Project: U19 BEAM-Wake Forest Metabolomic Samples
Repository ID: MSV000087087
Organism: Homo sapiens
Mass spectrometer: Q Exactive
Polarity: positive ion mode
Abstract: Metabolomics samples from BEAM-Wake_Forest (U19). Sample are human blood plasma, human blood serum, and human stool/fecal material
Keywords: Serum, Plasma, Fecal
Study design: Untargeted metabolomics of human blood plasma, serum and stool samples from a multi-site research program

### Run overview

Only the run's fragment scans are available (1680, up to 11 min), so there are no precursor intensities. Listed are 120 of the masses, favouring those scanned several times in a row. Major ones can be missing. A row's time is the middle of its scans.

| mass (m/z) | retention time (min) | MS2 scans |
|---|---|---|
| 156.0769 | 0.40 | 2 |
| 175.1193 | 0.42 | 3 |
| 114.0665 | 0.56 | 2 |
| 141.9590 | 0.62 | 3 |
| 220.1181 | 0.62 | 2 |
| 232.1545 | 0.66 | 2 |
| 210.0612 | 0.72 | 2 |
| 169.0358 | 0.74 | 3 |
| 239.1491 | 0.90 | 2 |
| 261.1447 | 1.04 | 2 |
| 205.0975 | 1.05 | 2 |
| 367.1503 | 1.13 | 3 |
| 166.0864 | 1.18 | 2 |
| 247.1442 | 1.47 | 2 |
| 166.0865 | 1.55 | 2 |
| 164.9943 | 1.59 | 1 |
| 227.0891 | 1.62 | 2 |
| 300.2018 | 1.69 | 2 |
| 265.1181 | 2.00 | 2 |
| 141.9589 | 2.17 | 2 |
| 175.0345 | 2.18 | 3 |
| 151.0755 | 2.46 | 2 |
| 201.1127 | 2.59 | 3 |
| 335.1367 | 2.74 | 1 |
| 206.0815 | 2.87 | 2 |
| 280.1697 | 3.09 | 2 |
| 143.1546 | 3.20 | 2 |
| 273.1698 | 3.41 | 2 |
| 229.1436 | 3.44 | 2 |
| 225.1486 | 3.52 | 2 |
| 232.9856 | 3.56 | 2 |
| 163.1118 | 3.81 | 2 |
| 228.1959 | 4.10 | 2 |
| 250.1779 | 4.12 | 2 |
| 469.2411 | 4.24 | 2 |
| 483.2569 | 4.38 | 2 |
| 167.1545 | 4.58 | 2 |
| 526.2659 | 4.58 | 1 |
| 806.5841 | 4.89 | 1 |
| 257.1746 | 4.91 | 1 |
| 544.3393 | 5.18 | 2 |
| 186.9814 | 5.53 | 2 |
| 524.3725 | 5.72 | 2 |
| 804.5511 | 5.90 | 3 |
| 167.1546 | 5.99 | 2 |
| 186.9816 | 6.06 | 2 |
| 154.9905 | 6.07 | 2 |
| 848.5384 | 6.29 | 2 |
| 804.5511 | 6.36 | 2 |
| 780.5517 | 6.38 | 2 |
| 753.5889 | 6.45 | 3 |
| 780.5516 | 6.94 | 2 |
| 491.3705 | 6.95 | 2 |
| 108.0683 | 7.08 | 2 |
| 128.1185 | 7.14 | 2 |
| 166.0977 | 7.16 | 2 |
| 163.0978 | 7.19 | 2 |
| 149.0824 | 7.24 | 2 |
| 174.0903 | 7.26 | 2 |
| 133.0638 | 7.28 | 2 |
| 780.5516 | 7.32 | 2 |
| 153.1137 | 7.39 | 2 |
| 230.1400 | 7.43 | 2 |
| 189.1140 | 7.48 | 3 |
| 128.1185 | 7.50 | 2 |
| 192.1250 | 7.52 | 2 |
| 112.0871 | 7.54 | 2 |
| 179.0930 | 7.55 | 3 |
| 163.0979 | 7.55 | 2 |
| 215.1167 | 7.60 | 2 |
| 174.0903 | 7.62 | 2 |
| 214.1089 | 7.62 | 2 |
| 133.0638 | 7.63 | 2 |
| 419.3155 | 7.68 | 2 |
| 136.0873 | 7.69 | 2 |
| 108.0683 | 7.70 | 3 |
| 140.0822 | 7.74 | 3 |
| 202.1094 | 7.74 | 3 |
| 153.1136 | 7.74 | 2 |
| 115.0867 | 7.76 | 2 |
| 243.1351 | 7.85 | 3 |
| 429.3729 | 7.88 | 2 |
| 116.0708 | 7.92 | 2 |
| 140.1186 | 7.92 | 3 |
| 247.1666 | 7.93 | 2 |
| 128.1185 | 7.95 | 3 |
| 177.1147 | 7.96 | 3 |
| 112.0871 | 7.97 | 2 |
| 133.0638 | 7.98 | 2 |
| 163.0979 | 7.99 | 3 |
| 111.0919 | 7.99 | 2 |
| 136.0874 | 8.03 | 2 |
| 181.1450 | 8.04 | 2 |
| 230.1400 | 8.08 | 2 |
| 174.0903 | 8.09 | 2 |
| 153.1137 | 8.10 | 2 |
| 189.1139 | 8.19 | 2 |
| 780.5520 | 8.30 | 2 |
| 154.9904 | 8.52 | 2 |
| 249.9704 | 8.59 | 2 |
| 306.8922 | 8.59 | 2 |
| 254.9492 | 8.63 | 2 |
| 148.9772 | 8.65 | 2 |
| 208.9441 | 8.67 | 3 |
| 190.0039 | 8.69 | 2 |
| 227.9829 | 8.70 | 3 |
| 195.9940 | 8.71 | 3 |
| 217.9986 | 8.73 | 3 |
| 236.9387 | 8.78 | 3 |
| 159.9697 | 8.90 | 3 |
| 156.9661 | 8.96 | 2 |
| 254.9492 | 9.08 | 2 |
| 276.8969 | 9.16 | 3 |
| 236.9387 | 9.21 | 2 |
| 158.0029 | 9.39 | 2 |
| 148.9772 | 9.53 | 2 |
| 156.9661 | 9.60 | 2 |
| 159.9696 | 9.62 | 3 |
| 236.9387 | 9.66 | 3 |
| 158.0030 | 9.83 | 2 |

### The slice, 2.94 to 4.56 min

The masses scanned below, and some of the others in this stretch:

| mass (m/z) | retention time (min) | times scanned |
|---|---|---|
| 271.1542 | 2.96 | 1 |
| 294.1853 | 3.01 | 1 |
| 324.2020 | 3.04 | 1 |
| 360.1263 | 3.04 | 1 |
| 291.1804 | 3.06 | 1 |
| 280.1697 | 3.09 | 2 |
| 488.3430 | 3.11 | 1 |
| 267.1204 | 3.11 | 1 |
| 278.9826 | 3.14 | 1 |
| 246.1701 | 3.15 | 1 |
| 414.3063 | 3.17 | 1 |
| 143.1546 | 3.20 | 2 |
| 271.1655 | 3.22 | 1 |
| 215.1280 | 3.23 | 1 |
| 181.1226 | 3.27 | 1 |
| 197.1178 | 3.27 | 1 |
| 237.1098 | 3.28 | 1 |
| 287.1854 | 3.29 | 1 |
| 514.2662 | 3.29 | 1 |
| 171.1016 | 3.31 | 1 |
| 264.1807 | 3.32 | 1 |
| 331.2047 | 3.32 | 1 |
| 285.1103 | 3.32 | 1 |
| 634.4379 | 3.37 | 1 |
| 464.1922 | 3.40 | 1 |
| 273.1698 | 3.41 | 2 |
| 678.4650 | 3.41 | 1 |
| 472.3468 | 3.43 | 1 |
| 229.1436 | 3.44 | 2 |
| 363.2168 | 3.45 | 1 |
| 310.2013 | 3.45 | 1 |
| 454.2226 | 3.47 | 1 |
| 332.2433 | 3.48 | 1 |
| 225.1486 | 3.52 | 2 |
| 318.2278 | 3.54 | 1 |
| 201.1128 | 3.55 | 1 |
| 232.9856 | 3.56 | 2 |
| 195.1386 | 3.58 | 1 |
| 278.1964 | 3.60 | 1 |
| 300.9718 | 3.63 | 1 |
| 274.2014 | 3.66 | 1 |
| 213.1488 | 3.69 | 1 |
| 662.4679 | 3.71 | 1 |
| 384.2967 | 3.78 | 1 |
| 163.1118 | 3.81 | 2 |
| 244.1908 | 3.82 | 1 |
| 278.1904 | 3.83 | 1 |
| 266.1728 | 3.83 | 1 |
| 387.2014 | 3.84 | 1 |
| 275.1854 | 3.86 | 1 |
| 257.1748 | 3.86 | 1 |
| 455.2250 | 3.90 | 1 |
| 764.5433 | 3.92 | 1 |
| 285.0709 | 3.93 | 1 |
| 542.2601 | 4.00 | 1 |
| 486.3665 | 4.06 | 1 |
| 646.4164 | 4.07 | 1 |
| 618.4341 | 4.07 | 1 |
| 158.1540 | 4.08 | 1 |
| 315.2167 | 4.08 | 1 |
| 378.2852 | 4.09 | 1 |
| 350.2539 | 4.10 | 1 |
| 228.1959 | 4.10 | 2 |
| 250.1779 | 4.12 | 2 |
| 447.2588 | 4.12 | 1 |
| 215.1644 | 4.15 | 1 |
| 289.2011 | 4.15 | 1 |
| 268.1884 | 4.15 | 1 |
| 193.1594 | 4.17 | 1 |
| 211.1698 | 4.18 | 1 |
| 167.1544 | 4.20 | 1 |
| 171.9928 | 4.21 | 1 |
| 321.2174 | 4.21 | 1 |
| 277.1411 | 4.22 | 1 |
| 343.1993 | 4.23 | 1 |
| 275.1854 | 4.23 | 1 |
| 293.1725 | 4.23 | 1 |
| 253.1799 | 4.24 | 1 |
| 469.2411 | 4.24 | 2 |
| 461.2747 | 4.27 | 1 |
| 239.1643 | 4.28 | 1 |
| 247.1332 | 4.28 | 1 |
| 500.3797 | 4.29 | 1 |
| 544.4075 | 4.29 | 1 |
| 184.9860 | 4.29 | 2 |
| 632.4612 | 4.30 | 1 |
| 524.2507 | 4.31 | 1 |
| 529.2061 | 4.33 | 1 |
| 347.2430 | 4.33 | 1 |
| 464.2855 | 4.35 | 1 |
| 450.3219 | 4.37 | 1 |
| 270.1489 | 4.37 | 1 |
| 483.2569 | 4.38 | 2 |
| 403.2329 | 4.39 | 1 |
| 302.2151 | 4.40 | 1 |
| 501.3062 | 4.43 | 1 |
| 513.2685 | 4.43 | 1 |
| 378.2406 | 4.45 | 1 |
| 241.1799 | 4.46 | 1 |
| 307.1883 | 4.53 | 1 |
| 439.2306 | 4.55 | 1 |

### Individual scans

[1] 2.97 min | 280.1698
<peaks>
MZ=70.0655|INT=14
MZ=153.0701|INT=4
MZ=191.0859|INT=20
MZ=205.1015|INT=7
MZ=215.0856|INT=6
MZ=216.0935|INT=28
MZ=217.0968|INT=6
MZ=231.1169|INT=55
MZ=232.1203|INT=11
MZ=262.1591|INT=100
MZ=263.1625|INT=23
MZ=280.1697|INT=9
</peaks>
Likely E-10-Hydroxynortriptyline, CNCCC=C1c2ccccc2CC(O)c2ccccc21 (C19H21NO, [M+H]+). (p = 0.77). Class: Dibenzocycloheptenes.
Structure candidates for C19H21NO [M+H]+, most likely first:
0.77 E-10-Hydroxynortriptyline, CNCCC=C1c2ccccc2CC(O)c2ccccc21
0.23 none of these
Fragment ions:
280.1697 = precursor
262.1591 = C19H20N+ loss of H2O
231.1169 = C18H15+
216.0935 = C17H12+•
205.1015 = C16H13+ loss of C3H9NO
191.0859 = C15H11+ loss of C4H11NO
153.0701 = C12H9+
70.0655 = C4H8N+

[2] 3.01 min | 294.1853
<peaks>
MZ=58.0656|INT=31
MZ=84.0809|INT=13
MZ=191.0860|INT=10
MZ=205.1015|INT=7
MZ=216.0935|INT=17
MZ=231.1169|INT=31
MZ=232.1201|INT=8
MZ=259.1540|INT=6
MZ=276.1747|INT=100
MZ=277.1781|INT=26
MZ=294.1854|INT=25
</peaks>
Ion C20H24NO+, likely [M+H]+ of C20H23NO; structure open. (p = 1.00). Class: Dibenzocycloheptenes.
Structure candidates for C20H23NO [M+H]+, most likely first:
0.61 E-10-Hydroxyamitriptyline, CN(C)CCC=C1c2ccccc2CC(O)c2ccccc21
0.05 CN(C)CCCC1(O)c2ccccc2C=Cc2ccccc21
0.34 none of these
Fragment ions:
294.1854 = precursor
276.1747 = C20H22N+ loss of H2O
231.1169 = C18H15+
216.0935 = C17H12+•
205.1015 = C16H13+ loss of C4H11NO
191.0860 = C15H11+
84.0809 = C5H10N+
58.0656 = C3H8N+

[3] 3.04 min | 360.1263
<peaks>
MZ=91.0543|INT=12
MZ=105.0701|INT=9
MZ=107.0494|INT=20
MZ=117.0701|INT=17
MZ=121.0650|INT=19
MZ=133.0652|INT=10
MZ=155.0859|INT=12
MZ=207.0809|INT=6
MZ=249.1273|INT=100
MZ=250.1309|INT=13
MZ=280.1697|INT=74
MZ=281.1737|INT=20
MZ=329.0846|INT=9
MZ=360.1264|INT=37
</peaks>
Ion C19H22NO4S+, likely [M+H]+ of C19H21NO4S; structure open. (p = 0.98). Class: Dibenzocycloheptenes.
Structure candidates for C19H21NO4S [M+H]+, most likely first:
0.13 CNCCC=C1c2ccccc2CCc2ccc(OS(=O)(=O)O)cc21 (in silico)
0.07 CNCCC=C1c2ccccc2CCc2cc(OS(=O)(=O)O)ccc21 (in silico)
0.80 none of these
Fragment ions:
360.1264 = precursor
329.0846 = C18H17O4S+ loss of CH5N
280.1697 = C19H22NO+ loss of SO3
249.1273 = C18H17O+
207.0809 = C15H11O+
155.0859 = C12H11+
133.0652 = C9H9O+
121.0650 = C8H9O+
117.0701 = C9H9+
107.0494 = C7H7O+
105.0701 = C8H9+
91.0543 = C7H7+

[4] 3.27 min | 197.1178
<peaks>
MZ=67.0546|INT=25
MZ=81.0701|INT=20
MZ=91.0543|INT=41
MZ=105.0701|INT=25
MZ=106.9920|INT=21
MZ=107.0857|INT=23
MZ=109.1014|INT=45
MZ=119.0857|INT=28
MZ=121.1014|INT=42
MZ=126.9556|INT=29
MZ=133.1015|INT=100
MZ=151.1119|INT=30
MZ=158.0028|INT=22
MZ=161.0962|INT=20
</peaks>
The ion is C11H17O3+. (p = 1.00).
Fragment ions:
161.0962 = C11H13O+ loss of 2 H2O
151.1119 = C10H15O+ loss of CH2O2
133.1015 = C10H13+ loss of CH2O2 + H2O
121.1014 = C9H13+ loss of C2H4O3
119.0857 = C9H11+ loss of C2H6O3
109.1014 = C8H13+ loss of C3H4O3
107.0857 = C8H11+ loss of C3H6O3
105.0701 = C8H9+ loss of C3H8O3
91.0543 = C7H7+
81.0701 = C6H9+
67.0546 = C5H7+

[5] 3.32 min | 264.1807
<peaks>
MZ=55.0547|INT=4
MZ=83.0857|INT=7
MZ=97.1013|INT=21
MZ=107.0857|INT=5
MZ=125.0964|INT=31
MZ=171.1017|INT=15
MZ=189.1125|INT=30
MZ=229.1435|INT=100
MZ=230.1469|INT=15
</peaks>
Tentatively 9-(3-hydroxypropoxy)-9-oxononanoic acid, O=C(O)CCCCCCCC(=O)OCCCO or a related isomer (C12H22O5, [M+NH4]+). (p = 0.52).
Structure candidates for C12H22O5 [M+NH4]+, most likely first:
0.31 9-(3-hydroxypropoxy)-9-oxononanoic acid, O=C(O)CCCCCCCC(=O)OCCCO
0.19 9-(2-hydroxypropoxy)-9-oxononanoic acid, CC(O)COC(=O)CCCCCCCC(=O)O
0.50 none of these
Fragment ions:
229.1435 = C12H21O4+ loss of H2O + NH3
189.1125 = C9H17O4+ loss of C3H9NO
171.1017 = C9H15O3+
125.0964 = C8H13O+
107.0857 = C8H11+
97.1013 = C7H13+
83.0857 = C6H11+
55.0547 = C4H7+

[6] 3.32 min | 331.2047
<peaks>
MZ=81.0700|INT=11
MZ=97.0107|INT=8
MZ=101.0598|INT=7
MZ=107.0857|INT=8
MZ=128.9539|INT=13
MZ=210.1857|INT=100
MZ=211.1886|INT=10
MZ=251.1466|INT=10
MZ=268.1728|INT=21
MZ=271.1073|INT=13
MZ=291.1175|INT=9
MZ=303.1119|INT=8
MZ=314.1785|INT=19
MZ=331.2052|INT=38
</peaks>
The ion is C16H31N2O3S+. (p = 0.94).
Fragment ions:
331.2052 = precursor
314.1785 = C16H28NO3S+ loss of NH3
268.1728 = C15H26NOS+ loss of CH5NO2
251.1466 = C15H23OS+
210.1857 = C13H24NO+
107.0857 = C8H11+
101.0598 = C5H9O2+
97.0107 = C5H5S+
81.0700 = C6H9+

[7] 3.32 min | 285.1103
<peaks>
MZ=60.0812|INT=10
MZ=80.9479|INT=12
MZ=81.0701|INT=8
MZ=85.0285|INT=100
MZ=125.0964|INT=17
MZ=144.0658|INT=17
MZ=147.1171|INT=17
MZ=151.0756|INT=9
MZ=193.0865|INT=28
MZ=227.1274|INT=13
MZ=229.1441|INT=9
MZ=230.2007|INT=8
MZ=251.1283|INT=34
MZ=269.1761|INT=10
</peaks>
Appears at about the same time as scan 5, and the two masses fit one molecule, C12H22O5, as [M+NH4]+ there and [M+K]+ here. From this scan alone: The ion is C15H18NaO4+. This ion alone may not settle the call. (p = 0.92).
Fragment ions:
193.0865 = C11H13O3+ loss of C4H5NaO
151.0756 = C9H11O2+
147.1171 = C11H15+
125.0964 = C8H13O+
85.0285 = C4H5O2+
81.0701 = C6H9+

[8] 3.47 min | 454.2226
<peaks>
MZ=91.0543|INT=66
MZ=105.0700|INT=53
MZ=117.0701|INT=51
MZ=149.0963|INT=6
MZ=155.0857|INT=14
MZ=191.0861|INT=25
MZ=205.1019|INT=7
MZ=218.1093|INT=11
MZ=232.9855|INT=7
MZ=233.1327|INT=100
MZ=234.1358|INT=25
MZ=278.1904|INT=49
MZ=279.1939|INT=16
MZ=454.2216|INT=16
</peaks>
Likely C[N+](C)(CCC=C1c2ccccc2CCc2ccccc21)C1OC(C(=O)[O-])C(O)C(O)C1O (C26H31NO6, [M+H]+). (p = 0.75).
Structure candidates for C26H31NO6 [M+H]+, most likely first:
0.75 C[N+](C)(CCC=C1c2ccccc2CCc2ccccc21)C1OC(C(=O)[O-])C(O)C(O)C1O
0.25 none of these
Fragment ions:
454.2216 = precursor
278.1904 = C20H24N+
233.1327 = C18H17+ (*CCC=C1c2ccccc2CCc2ccccc21)
218.1093 = C17H14+•
205.1019 = C16H13+ (*C=C1c2ccccc2CCc2ccccc21)
191.0861 = C15H11+
155.0857 = C12H11+
149.0963 = C10H13O+
117.0701 = C9H9+
105.0700 = C8H9+
91.0543 = C7H7+ benzyl/tropylium

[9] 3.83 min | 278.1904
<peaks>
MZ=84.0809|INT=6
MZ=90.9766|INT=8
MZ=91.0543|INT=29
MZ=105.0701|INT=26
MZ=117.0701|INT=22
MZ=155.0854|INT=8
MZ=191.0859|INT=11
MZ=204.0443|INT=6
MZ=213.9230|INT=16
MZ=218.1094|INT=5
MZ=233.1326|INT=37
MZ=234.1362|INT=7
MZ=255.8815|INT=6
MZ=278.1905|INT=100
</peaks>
The ion is C20H24N+. (p = 1.00). Class: Dibenzocycloheptenes.
Fragment ions:
278.1905 = precursor
233.1326 = C18H17+ loss of C2H7N
218.1094 = C17H14+•
191.0859 = C15H11+ loss of C5H13N
155.0854 = C12H11+
117.0701 = C9H9+
105.0701 = C8H9+
91.0543 = C7H7+
84.0809 = C5H10N+

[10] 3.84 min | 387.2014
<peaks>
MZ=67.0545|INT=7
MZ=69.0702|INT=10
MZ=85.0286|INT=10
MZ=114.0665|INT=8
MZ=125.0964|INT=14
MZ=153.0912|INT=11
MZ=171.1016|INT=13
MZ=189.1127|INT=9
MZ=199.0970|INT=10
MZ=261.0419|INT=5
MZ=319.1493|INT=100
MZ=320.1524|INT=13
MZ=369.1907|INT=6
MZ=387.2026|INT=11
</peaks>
Small ions: 171.1016 C9H15O3+, 153.0912 C9H13O2+, 125.0964 C8H13O+, 114.0665 C4H8N3O+, 85.0286 C4H5O2+, 69.0702 C5H9+, 67.0545 C5H7+.

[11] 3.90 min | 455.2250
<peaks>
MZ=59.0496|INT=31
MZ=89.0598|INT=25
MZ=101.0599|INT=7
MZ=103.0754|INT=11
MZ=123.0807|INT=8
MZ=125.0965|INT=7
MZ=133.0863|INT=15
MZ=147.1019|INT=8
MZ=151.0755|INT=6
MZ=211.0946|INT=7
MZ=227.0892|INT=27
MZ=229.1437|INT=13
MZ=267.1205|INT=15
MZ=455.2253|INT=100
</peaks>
Ion C21H36NaO9+, likely [M+Na]+ of C21H36O9; structure open. (p = 0.97).
Fragment ions:
455.2253 = precursor
267.1205 = C12H20NaO5+
229.1437 = C12H21O4+
227.0892 = C9H16NaO5+
211.0946 = C9H16NaO4+
151.0755 = C9H11O2+
147.1019 = C7H15O3+
133.0863 = C6H13O3+
125.0965 = C8H13O+
123.0807 = C8H11O+
103.0754 = C5H11O2+
101.0599 = C5H9O2+
89.0598 = C4H9O2+
59.0496 = C3H7O+

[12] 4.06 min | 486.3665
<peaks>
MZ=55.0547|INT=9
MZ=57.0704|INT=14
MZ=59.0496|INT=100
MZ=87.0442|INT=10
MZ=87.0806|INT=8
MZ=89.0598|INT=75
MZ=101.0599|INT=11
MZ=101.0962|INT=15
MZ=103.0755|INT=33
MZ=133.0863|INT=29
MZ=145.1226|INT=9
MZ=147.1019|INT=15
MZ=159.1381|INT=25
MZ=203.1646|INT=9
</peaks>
Small ions: 159.1381 C9H19O2+, 147.1019 C7H15O3+, 145.1226 C8H17O2+, 133.0863 C6H13O3+, 103.0755 C5H11O2+, 101.0962 C6H13O+, 101.0599 C5H9O2+, 89.0598 C4H9O2+, 87.0806 C5H11O+, 87.0442 C4H7O2+, 59.0496 C3H7O+, 57.0704 C4H9+, 55.0547 C4H7+. Commonly read as 133.0863 (polyethylene glycol unit), 89.0598 (polyethylene glycol unit), though other structures fit.

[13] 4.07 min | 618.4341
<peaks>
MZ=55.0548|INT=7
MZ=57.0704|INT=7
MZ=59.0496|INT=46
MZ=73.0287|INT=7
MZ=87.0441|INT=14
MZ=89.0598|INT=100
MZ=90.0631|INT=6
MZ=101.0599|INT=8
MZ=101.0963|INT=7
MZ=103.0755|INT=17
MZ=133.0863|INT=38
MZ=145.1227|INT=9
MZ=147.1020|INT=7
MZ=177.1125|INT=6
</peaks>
Small ions: 147.1020 C7H15O3+, 145.1227 C8H17O2+, 133.0863 C6H13O3+, 103.0755 C5H11O2+, 101.0963 C6H13O+, 101.0599 C5H9O2+, 89.0598 C4H9O2+, 87.0441 C4H7O2+, 73.0287 C3H5O2+, 59.0496 C3H7O+, 57.0704 C4H9+, 55.0548 C4H7+. Commonly read as 133.0863 (polyethylene glycol unit), 89.0598 (polyethylene glycol unit), though other structures fit. Formula candidates: C34H61NNaO7+ 0.10.

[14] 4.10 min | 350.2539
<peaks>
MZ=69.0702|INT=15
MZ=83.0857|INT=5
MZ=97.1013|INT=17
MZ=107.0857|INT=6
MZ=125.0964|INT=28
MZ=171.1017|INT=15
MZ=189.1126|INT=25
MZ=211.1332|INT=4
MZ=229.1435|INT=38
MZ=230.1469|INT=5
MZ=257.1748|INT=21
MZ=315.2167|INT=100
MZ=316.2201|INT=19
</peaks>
Ion C17H36NO6+, likely [M+NH4]+ of C17H32O6; structure open. (p = 0.99). Class: Fatty Acyls.
Fragment ions:
315.2167 = C17H31O5+ loss of H2O + NH3
257.1748 = C14H25O4+
189.1126 = C9H17O4+
171.1017 = C9H15O3+
125.0964 = C8H13O+
107.0857 = C8H11+
97.1013 = C7H13+
83.0857 = C6H11+
69.0702 = C5H9+

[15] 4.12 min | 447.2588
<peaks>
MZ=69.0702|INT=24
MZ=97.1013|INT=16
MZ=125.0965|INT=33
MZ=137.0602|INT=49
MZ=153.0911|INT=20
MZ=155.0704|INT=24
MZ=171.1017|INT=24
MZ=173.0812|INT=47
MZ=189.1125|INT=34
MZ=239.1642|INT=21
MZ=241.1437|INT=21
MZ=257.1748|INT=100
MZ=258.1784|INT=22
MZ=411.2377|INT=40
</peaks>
Ion C22H39O9+, likely [M+H]+ of C22H38O9; structure open. (p = 0.93).
Fragment ions:
411.2377 = C22H35O7+ loss of 2 H2O
257.1748 = C14H25O4+
241.1437 = C13H21O4+
239.1642 = C14H23O3+
189.1125 = C9H17O4+
173.0812 = C8H13O4+
171.1017 = C9H15O3+
155.0704 = C8H11O3+
153.0911 = C9H13O2+
137.0602 = C8H9O2+
125.0965 = C8H13O+
97.1013 = C7H13+
69.0702 = C5H9+

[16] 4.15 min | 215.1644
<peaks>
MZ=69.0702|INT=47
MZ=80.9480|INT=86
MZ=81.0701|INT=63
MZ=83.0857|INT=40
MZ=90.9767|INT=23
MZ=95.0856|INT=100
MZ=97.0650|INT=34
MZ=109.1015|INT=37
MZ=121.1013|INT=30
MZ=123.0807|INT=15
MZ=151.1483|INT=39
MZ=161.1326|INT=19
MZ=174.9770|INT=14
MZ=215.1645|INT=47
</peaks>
The ion is C12H23O3+. (p = 1.00).
Fragment ions:
215.1645 = precursor
161.1326 = C12H17+ loss of 3 H2O
151.1483 = C11H19+ loss of CH2O2 + H2O
121.1013 = C9H13+
109.1015 = C8H13+
97.0650 = C6H9O+
95.0856 = C7H11+
83.0857 = C6H11+
81.0701 = C6H9+
69.0702 = C5H9+

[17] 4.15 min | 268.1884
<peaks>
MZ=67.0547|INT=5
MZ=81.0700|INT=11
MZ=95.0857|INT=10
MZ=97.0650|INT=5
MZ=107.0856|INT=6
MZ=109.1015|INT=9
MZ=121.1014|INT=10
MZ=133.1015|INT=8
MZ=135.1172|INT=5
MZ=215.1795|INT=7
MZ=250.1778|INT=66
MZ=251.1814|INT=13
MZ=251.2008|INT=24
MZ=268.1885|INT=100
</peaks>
Neutral losses: H2O to 250.1778. Small ions: 67.0547 C5H7+.

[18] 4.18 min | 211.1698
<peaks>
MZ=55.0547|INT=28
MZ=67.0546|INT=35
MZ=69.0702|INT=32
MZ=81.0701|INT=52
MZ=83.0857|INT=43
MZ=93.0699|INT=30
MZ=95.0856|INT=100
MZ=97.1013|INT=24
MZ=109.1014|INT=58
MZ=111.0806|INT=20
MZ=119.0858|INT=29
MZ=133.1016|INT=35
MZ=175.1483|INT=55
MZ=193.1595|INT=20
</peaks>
Probably FA 13:1;O, C13H24O3, as [M+H-H2O]+. (p = 0.73).
Fragment ions:
193.1595 = C13H21O+ loss of H2O
175.1483 = C13H19+ loss of 2 H2O
133.1016 = C10H13+
111.0806 = C7H11O+
109.1014 = C8H13+
97.1013 = C7H13+
95.0856 = C7H11+
93.0699 = C7H9+
83.0857 = C6H11+
81.0701 = C6H9+
69.0702 = C5H9+
67.0546 = C5H7+
55.0547 = C4H7+

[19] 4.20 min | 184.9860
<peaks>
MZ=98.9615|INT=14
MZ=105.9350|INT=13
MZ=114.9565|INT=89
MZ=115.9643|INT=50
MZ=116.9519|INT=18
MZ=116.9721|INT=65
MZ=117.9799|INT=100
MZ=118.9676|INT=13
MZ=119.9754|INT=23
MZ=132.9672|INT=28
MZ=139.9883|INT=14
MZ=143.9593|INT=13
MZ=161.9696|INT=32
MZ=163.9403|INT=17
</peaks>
Reads as inorganic or metal-containing ion. (p = 0.80)

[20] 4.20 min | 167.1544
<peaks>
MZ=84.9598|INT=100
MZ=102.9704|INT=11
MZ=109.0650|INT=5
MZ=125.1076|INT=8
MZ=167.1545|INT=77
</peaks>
Ion formula probably C10H19N2+. This spectrum alone may not be enough to confirm it. Some main peaks are unassigned, so the spectrum may be mixed.

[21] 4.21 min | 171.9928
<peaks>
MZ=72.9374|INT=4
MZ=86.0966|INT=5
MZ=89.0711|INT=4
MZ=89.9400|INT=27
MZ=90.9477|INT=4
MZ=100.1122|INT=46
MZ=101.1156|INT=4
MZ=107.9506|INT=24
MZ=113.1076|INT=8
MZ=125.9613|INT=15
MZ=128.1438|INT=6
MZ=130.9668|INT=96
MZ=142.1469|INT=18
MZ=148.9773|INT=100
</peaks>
Reads as inorganic or metal-containing ion. (p = 0.80)

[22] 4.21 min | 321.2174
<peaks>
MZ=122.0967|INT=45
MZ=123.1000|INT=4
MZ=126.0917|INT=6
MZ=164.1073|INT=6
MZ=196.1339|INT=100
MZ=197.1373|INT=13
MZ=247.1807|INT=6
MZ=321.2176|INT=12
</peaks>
Ion C18H29N2O3+, likely [M+H]+ of C18H28N2O3; structure open. (p = 0.86).
Fragment ions:
321.2176 = precursor
247.1807 = C15H23N2O+ loss of C3H6O2
196.1339 = C11H18NO2+
164.1073 = C10H14NO+
126.0917 = C7H12NO+
122.0967 = C8H12N+

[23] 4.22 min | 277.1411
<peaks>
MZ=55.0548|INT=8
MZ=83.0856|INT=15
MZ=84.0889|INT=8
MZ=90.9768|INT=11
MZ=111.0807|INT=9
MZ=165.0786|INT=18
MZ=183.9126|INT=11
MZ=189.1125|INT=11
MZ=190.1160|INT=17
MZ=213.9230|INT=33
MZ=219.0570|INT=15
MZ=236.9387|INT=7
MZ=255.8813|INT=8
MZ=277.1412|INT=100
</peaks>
The ion is C14H22NaO4+. This ion alone may not settle the call.

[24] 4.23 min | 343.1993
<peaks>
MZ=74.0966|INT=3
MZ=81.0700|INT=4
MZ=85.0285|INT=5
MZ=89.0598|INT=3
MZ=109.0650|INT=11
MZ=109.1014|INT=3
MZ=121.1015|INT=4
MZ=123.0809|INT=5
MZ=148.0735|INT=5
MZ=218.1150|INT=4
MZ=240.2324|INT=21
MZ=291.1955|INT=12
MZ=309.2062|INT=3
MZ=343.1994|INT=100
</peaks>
Comes out with scan 22, and the two masses fit one molecule, C18H28N2O3, as [M+H]+ there and [M+Na]+ here. The ion is then C18H28N2NaO3+.
Fragment ions:
343.1994 = precursor
291.1955 = C18H27O3+ loss of HN2Na
218.1150 = C11H17NNaO2+
148.0735 = C7H11NNaO+
123.0809 = C8H11O+
121.1015 = C9H13+
109.1014 = C8H13+
109.0650 = C7H9O+
85.0285 = C4H5O2+
81.0700 = C6H9+
74.0966 = C4H12N+

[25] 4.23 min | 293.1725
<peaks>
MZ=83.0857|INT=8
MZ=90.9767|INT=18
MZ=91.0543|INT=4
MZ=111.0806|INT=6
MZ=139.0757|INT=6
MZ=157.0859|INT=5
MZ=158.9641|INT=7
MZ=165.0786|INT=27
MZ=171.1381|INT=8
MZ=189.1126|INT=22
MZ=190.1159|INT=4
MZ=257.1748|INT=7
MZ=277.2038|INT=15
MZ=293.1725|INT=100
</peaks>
The ion is C15H26NaO4+. This ion alone may not settle the call.

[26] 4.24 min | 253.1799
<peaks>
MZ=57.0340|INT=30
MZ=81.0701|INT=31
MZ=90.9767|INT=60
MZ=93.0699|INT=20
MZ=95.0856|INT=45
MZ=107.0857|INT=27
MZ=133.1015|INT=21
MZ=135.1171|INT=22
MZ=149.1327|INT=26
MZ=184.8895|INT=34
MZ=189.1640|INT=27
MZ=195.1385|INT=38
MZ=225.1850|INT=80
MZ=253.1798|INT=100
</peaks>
Ion C15H25O3+, likely [M+H]+ of C15H24O3; structure open. (p = 0.83).
Fragment ions:
253.1798 = precursor
225.1850 = C14H25O2+ loss of CO
195.1385 = C12H19O2+ loss of C3H6O
189.1640 = C14H21+ loss of CH2O2 + H2O
149.1327 = C11H17+
135.1171 = C10H15+
133.1015 = C10H13+
107.0857 = C8H11+
95.0856 = C7H11+
93.0699 = C7H9+
81.0701 = C6H9+
57.0340 = C3H5O+

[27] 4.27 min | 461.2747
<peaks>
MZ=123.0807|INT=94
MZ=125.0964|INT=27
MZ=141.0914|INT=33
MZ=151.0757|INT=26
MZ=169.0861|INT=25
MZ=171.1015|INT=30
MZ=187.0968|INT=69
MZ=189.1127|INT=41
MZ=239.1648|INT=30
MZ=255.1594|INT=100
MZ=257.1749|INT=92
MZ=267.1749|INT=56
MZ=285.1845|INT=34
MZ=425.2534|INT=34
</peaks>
Ion C23H41O9+, likely [M+H]+ of C23H40O9; structure open. (p = 0.90).
Fragment ions:
425.2534 = C23H37O7+ loss of 2 H2O
257.1749 = C14H25O4+
255.1594 = C14H23O4+
239.1648 = C14H23O3+
189.1127 = C9H17O4+
187.0968 = C9H15O4+
171.1015 = C9H15O3+
169.0861 = C9H13O3+
151.0757 = C9H11O2+
141.0914 = C8H13O2+
125.0964 = C8H13O+
123.0807 = C8H11O+

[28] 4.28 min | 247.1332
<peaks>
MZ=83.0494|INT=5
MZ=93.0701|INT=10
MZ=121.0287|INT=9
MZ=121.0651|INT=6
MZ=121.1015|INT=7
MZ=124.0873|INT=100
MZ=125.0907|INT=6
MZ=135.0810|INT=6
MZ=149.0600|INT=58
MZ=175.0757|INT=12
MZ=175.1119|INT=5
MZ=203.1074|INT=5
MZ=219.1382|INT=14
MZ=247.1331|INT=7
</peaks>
The ion is C15H19O3+. This ion alone may not settle the call.

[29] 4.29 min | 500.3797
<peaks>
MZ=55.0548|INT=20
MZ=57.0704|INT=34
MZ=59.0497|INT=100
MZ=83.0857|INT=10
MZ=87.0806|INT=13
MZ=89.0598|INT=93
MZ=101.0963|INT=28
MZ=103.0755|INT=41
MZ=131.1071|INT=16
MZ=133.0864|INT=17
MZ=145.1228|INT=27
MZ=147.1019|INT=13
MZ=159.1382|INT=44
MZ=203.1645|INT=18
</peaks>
Tentatively CCCCOCCOCCOCCOCCOCCOCCOCCOCCOCCCC or a related isomer (C24H50O9, [M+NH4]+). (p = 0.51). Class: Organooxygen compounds.
Structure candidates for C24H50O9 [M+NH4]+, most likely first:
0.28 CCCCOCCOCCOCCOCCOCCOCCOCCOCCOCCCC
0.03 CCCCOCCOCCOCC(C)OCC(C)OCC(C)OCC(C)OCCOCCO (in silico)
0.69 none of these
Fragment ions:
203.1645 = C11H23O3+
159.1382 = C9H19O2+
147.1019 = C7H15O3+
145.1228 = C8H17O2+
133.0864 = C6H13O3+
131.1071 = C7H15O2+
103.0755 = C5H11O2+
101.0963 = C6H13O+
89.0598 = C4H9O2+
87.0806 = C5H11O+
83.0857 = C6H11+
59.0497 = C3H7O+
57.0704 = C4H9+
55.0548 = C4H7+

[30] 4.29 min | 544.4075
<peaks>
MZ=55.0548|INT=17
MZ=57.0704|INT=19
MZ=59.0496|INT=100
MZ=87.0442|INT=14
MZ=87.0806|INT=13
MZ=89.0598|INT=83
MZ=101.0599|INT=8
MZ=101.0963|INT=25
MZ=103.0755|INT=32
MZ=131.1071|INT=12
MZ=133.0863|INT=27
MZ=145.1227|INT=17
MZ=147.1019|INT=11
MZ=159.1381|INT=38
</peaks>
Small ions: 159.1381 C9H19O2+, 147.1019 C7H15O3+, 145.1227 C8H17O2+, 133.0863 C6H13O3+, 131.1071 C7H15O2+, 103.0755 C5H11O2+, 101.0963 C6H13O+, 101.0599 C5H9O2+, 89.0598 C4H9O2+, 87.0806 C5H11O+, 87.0442 C4H7O2+, 59.0496 C3H7O+, 57.0704 C4H9+, 55.0548 C4H7+. Commonly read as 133.0863 (polyethylene glycol unit), 89.0598 (polyethylene glycol unit), though other structures fit.

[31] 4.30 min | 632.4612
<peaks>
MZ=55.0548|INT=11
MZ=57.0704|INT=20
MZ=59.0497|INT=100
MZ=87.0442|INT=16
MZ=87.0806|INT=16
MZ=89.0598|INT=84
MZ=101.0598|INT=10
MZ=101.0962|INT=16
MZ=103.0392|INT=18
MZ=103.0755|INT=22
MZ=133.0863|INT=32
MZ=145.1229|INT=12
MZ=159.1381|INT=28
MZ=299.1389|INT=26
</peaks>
Ion C30H66NO12+, likely [M+NH4]+ of C30H62O12; structure open. (p = 0.79). Class: Organooxygen compounds.
Structure candidates for C30H62O12 [M+NH4]+, most likely first:
0.48 CCCCOCCOCCOCCOCCOCCOCCOCCOCCOCCOCCOCCOCCCC
0.52 none of these
Fragment ions:
159.1381 = C9H19O2+
145.1229 = C8H17O2+
133.0863 = C6H13O3+
103.0755 = C5H11O2+
103.0392 = C4H7O3+
101.0962 = C6H13O+
101.0598 = C5H9O2+
89.0598 = C4H9O2+
87.0806 = C5H11O+
87.0442 = C4H7O2+
59.0497 = C3H7O+
57.0704 = C4H9+
55.0548 = C4H7+

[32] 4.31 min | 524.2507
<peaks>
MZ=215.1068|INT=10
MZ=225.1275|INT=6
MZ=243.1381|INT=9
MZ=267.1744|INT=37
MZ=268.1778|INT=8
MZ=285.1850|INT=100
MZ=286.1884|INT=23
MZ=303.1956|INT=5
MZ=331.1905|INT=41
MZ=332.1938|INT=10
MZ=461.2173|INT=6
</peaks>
Ion C26H38NO10+, likely [M+NH4]+ of C26H34O10; structure open. (p = 0.89). Class: Prenol lipids.
Fragment ions:
461.2173 = C25H33O8+ loss of CH5NO2
331.1905 = C20H27O4+
303.1956 = C19H27O3+
285.1850 = C19H25O2+
267.1744 = C19H23O+
243.1381 = C16H19O2+
225.1275 = C16H17O+
215.1068 = C14H15O2+

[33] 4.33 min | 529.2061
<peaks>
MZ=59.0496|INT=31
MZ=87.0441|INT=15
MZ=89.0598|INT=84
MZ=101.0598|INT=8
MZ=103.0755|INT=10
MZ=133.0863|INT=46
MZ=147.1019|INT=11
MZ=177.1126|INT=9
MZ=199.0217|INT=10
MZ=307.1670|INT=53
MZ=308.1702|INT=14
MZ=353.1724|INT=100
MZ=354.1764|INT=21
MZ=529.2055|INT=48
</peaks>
Elutes with scan 32, and the two masses fit one molecule, C26H34O10, as [M+NH4]+ there and [M+Na]+ here. That would make the ion C26H34NaO10+.
Fragment ions:
529.2055 = precursor
353.1724 = C20H26NaO4+
307.1670 = C19H24NaO2+
199.0217 = C6H8NaO6+
177.1126 = C8H17O4+
147.1019 = C7H15O3+
133.0863 = C6H13O3+
103.0755 = C5H11O2+
101.0598 = C5H9O2+
89.0598 = C4H9O2+
87.0441 = C4H7O2+
59.0496 = C3H7O+

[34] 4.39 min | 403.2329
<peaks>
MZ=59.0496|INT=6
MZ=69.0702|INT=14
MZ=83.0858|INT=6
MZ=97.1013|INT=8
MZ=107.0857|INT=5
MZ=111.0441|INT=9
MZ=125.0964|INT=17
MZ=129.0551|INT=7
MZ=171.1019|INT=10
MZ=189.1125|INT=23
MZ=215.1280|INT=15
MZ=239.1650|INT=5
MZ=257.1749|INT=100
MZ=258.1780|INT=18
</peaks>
Ion C20H35O8+, likely [M+H]+ of C20H34O8; structure open. (p = 0.97).
Structure candidates for C20H34O8 [M+H]+, most likely first:
0.18 CC(C)(COC(=O)CCCCCCCC(=O)O)COC(=O)CCCCC(=O)O (in silico)
0.82 none of these
Fragment ions:
257.1749 = C14H25O4+
239.1650 = C14H23O3+
215.1280 = C11H19O4+
189.1125 = C9H17O4+
171.1019 = C9H15O3+
129.0551 = C6H9O3+
125.0964 = C8H13O+
111.0441 = C6H7O2+
107.0857 = C8H11+
97.1013 = C7H13+
83.0858 = C6H11+
69.0702 = C5H9+
59.0496 = C3H7O+

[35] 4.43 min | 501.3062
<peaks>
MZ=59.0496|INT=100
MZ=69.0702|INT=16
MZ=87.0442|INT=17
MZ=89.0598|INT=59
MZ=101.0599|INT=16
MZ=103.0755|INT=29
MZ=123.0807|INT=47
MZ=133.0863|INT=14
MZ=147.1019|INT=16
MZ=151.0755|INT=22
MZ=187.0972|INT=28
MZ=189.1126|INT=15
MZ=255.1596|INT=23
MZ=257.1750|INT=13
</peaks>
Ion formula probably C26H45O9+. (p = 0.87).
Fragment ions:
257.1750 = C14H25O4+
255.1596 = C14H23O4+
189.1126 = C9H17O4+
187.0972 = C9H15O4+
151.0755 = C9H11O2+
147.1019 = C7H15O3+
133.0863 = C6H13O3+
123.0807 = C8H11O+
103.0755 = C5H11O2+
101.0599 = C5H9O2+
89.0598 = C4H9O2+
87.0442 = C4H7O2+
69.0702 = C5H9+
59.0496 = C3H7O+

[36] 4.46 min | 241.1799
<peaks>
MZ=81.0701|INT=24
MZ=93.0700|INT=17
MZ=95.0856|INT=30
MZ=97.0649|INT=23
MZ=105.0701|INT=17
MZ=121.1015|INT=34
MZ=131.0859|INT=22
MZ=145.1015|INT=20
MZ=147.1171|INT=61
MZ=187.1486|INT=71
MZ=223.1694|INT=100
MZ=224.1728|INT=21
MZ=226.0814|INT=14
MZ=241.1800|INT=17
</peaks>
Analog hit: FA 18:2;O | [M+H]+ | delta -56.0626 | -C4H8. Likely C14H24O3, observed as [M+H]+. The scaffold is a hypothesis.
Fragment ions:
241.1800 = precursor
223.1694 = C14H23O2+ loss of H2O
187.1486 = C14H19+ loss of 3 H2O
147.1171 = C11H15+
145.1015 = C11H13+
131.0859 = C10H11+
121.1015 = C9H13+
105.0701 = C8H9+
97.0649 = C6H9O+
95.0856 = C7H11+
93.0700 = C7H9+
81.0701 = C6H9+

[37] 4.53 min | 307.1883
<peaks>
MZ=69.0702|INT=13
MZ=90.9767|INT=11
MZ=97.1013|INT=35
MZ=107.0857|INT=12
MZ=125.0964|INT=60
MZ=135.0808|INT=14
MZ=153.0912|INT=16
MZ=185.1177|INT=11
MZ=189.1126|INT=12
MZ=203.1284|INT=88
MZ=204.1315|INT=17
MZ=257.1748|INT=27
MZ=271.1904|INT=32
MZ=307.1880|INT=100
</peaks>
The ion is C16H28NaO4+. This ion alone may not settle the call. (p = 0.96).
Fragment ions:
307.1880 = precursor
271.1904 = C15H27O4+ loss of CHNa
257.1748 = C14H25O4+ loss of C2H3Na
203.1284 = C10H19O4+
189.1126 = C9H17O4+
185.1177 = C10H17O3+
153.0912 = C9H13O2+
135.0808 = C9H11O+
125.0964 = C8H13O+
107.0857 = C8H11+
97.1013 = C7H13+
69.0702 = C5H9+

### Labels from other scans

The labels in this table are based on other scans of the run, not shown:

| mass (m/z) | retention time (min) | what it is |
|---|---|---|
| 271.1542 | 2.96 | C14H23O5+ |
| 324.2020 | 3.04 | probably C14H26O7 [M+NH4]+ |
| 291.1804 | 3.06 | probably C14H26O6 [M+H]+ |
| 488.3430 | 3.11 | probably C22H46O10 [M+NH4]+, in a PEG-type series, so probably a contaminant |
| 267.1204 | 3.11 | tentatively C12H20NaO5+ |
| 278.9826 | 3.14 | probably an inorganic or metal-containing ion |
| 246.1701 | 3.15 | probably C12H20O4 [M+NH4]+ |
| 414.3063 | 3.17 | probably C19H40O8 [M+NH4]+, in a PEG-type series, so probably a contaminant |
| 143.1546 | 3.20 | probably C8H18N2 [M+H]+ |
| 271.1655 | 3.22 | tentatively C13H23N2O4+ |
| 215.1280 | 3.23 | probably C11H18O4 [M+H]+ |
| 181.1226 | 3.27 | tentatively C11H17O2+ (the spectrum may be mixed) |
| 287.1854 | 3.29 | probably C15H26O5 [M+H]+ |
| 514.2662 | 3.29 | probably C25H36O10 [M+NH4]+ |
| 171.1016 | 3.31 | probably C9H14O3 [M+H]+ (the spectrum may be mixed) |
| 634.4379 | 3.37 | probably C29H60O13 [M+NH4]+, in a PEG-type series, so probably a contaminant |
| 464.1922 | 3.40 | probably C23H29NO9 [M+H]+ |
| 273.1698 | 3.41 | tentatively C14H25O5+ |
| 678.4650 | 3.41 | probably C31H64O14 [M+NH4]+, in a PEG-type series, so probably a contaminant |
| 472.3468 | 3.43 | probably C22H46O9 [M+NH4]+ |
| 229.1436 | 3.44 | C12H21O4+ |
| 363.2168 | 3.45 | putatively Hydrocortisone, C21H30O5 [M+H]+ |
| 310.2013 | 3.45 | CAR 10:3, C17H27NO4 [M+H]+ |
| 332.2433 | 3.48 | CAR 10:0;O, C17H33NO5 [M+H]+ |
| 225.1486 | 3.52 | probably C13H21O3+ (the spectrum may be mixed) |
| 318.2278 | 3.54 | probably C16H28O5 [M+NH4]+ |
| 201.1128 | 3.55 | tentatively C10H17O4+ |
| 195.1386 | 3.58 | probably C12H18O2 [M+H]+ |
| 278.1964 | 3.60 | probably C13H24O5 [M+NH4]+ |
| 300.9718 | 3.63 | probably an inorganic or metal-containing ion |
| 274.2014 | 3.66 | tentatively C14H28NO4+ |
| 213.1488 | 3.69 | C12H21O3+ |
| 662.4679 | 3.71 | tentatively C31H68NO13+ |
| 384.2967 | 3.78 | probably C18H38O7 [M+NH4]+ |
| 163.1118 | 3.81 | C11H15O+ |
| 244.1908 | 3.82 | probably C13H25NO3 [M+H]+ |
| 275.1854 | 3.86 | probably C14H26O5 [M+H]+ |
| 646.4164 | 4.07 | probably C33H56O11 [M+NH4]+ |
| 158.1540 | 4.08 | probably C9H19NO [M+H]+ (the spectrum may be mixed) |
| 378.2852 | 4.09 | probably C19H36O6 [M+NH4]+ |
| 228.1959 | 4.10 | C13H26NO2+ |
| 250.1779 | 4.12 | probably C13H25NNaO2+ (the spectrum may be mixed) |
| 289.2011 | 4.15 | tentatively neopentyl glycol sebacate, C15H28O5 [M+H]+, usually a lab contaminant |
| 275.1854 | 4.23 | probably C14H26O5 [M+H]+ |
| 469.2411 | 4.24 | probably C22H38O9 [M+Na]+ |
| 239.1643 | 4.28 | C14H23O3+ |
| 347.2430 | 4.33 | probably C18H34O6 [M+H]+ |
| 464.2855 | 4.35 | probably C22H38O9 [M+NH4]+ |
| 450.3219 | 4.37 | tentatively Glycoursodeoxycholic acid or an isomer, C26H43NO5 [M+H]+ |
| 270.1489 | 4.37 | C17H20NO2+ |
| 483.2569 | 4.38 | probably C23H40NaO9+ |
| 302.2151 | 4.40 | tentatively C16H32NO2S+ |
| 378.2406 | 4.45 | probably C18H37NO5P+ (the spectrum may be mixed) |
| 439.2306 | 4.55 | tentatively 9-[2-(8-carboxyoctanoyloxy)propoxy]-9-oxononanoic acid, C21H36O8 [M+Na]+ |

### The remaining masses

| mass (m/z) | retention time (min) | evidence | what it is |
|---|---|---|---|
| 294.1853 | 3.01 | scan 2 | probably C20H23NO [M+H]+ |
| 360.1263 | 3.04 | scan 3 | probably C19H21NO4S [M+H]+ |
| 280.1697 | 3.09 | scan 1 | likely E-10-Hydroxynortriptyline, C19H21NO [M+H]+ |
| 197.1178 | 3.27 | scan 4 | C11H17O3+ |
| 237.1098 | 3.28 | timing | probably [M+Na]+ of the molecule that gives 215.1280 (C11H18O4) |
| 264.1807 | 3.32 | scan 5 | tentatively 9-(3-hydroxypropoxy)-9-oxononanoic acid or an isomer, C12H22O5 [M+NH4]+, usually a lab contaminant |
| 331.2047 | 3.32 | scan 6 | C16H31N2O3S+ |
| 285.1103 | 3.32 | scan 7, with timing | probably C15H18NaO4+, though it may just be [M+K]+ of the molecule that gives 264.1807 (tentatively 9-(3-hydroxypropoxy)-9-oxononanoic acid or an isomer), usually a lab contaminant |
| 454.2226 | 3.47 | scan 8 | likely C[N+](C)(CCC=C1c2ccccc2CCc2ccccc21)C1OC(C(=O)[O-])C(O)C(O)C1O, C26H31NO6 [M+H]+ |
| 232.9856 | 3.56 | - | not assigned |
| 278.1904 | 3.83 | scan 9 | C20H24N+ |
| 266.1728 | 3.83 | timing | probably [M+Na]+ of the molecule that gives 244.1908 (C13H25NO3) |
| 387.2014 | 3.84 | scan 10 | not assigned |
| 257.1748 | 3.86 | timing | probably [M+H-H2O]+ of the molecule that gives 275.1854 (C14H26O5) |
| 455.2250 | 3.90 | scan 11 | probably C21H36O9 [M+Na]+ |
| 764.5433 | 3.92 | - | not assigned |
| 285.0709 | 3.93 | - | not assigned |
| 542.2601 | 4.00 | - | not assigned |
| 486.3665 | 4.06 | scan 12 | not assigned |
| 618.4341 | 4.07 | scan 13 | not assigned |
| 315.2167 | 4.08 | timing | probably [M+H-H2O]+ of the molecule that gives 350.2539 (C17H32O6) |
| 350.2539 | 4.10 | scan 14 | probably C17H32O6 [M+NH4]+ |
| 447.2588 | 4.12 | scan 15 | probably C22H38O9 [M+H]+ |
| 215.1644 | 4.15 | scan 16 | C12H23O3+ |
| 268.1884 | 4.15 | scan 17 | not assigned |
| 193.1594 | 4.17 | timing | probably [M+H-2H2O]+ of the molecule that gives 211.1698 (likely FA 13:1;O) |
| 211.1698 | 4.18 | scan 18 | likely FA 13:1;O, C13H24O3 [M+H-H2O]+ |
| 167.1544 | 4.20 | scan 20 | tentatively C10H19N2+ (the spectrum may be mixed) |
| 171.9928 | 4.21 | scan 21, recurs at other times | probably an inorganic or metal-containing ion (perhaps background, or a peak's tail) |
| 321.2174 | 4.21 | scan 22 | probably C18H28N2O3 [M+H]+ |
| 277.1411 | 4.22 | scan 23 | probably C14H22NaO4+ |
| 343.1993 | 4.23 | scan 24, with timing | probably [M+Na]+ of the molecule that gives 321.2174 (C18H28N2O3) |
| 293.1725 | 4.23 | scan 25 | probably C15H26NaO4+ |
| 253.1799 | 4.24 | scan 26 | probably C15H24O3 [M+H]+ |
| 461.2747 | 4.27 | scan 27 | probably C23H40O9 [M+H]+ |
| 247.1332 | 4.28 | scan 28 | probably C15H19O3+ |
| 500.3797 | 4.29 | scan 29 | tentatively CCCCOCCOCCOCCOCCOCCOCCOCCOCCOCCCC or an isomer, C24H50O9 [M+NH4]+, usually a lab contaminant |
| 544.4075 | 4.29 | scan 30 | not assigned |
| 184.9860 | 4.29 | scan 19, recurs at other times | probably an inorganic or metal-containing ion (perhaps background, or a peak's tail) |
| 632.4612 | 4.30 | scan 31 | probably C30H62O12 [M+NH4]+ |
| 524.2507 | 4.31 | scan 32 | probably C26H34O10 [M+NH4]+ |
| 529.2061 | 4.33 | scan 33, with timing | probably [M+Na]+ of the molecule that gives 524.2507 (C26H34O10) |
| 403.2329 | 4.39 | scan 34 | probably C20H34O8 [M+H]+ |
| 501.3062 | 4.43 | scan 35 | tentatively C26H45O9+ |
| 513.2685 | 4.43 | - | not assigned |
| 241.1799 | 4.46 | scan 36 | probably C14H24O3 [M+H]+ |
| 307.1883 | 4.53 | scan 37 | probably C16H28NaO4+ |

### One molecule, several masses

- At 3.23 min, 2 masses probably come from one molecule, C11H18O4: 215.1280 [M+H]+ and 237.1098 [M+Na]+.
- At 3.82 min, 2 masses probably come from one molecule, C13H25NO3: 244.1908 [M+H]+ and 266.1728 [M+Na]+.
- At 3.86 min, 2 masses probably come from one molecule, C14H26O5: 275.1854 [M+H]+ and 257.1748 [M+H-H2O]+.
- At 4.10 min, 2 masses probably come from one molecule, C17H32O6: 350.2539 [M+NH4]+ and 315.2167 [M+H-H2O]+.
- At 4.18 min, 2 masses probably come from one molecule, likely FA 13:1;O (C13H24O3): 211.1698 [M+H-H2O]+ and 193.1594 [M+H-2H2O]+.
- At 4.21 min, 2 masses probably come from one molecule, C18H28N2O3: 321.2174 [M+H]+ and 343.1993 [M+Na]+.
- At 4.31 min, 2 masses probably come from one molecule, C26H34O10: 524.2507 [M+NH4]+ and 529.2061 [M+Na]+.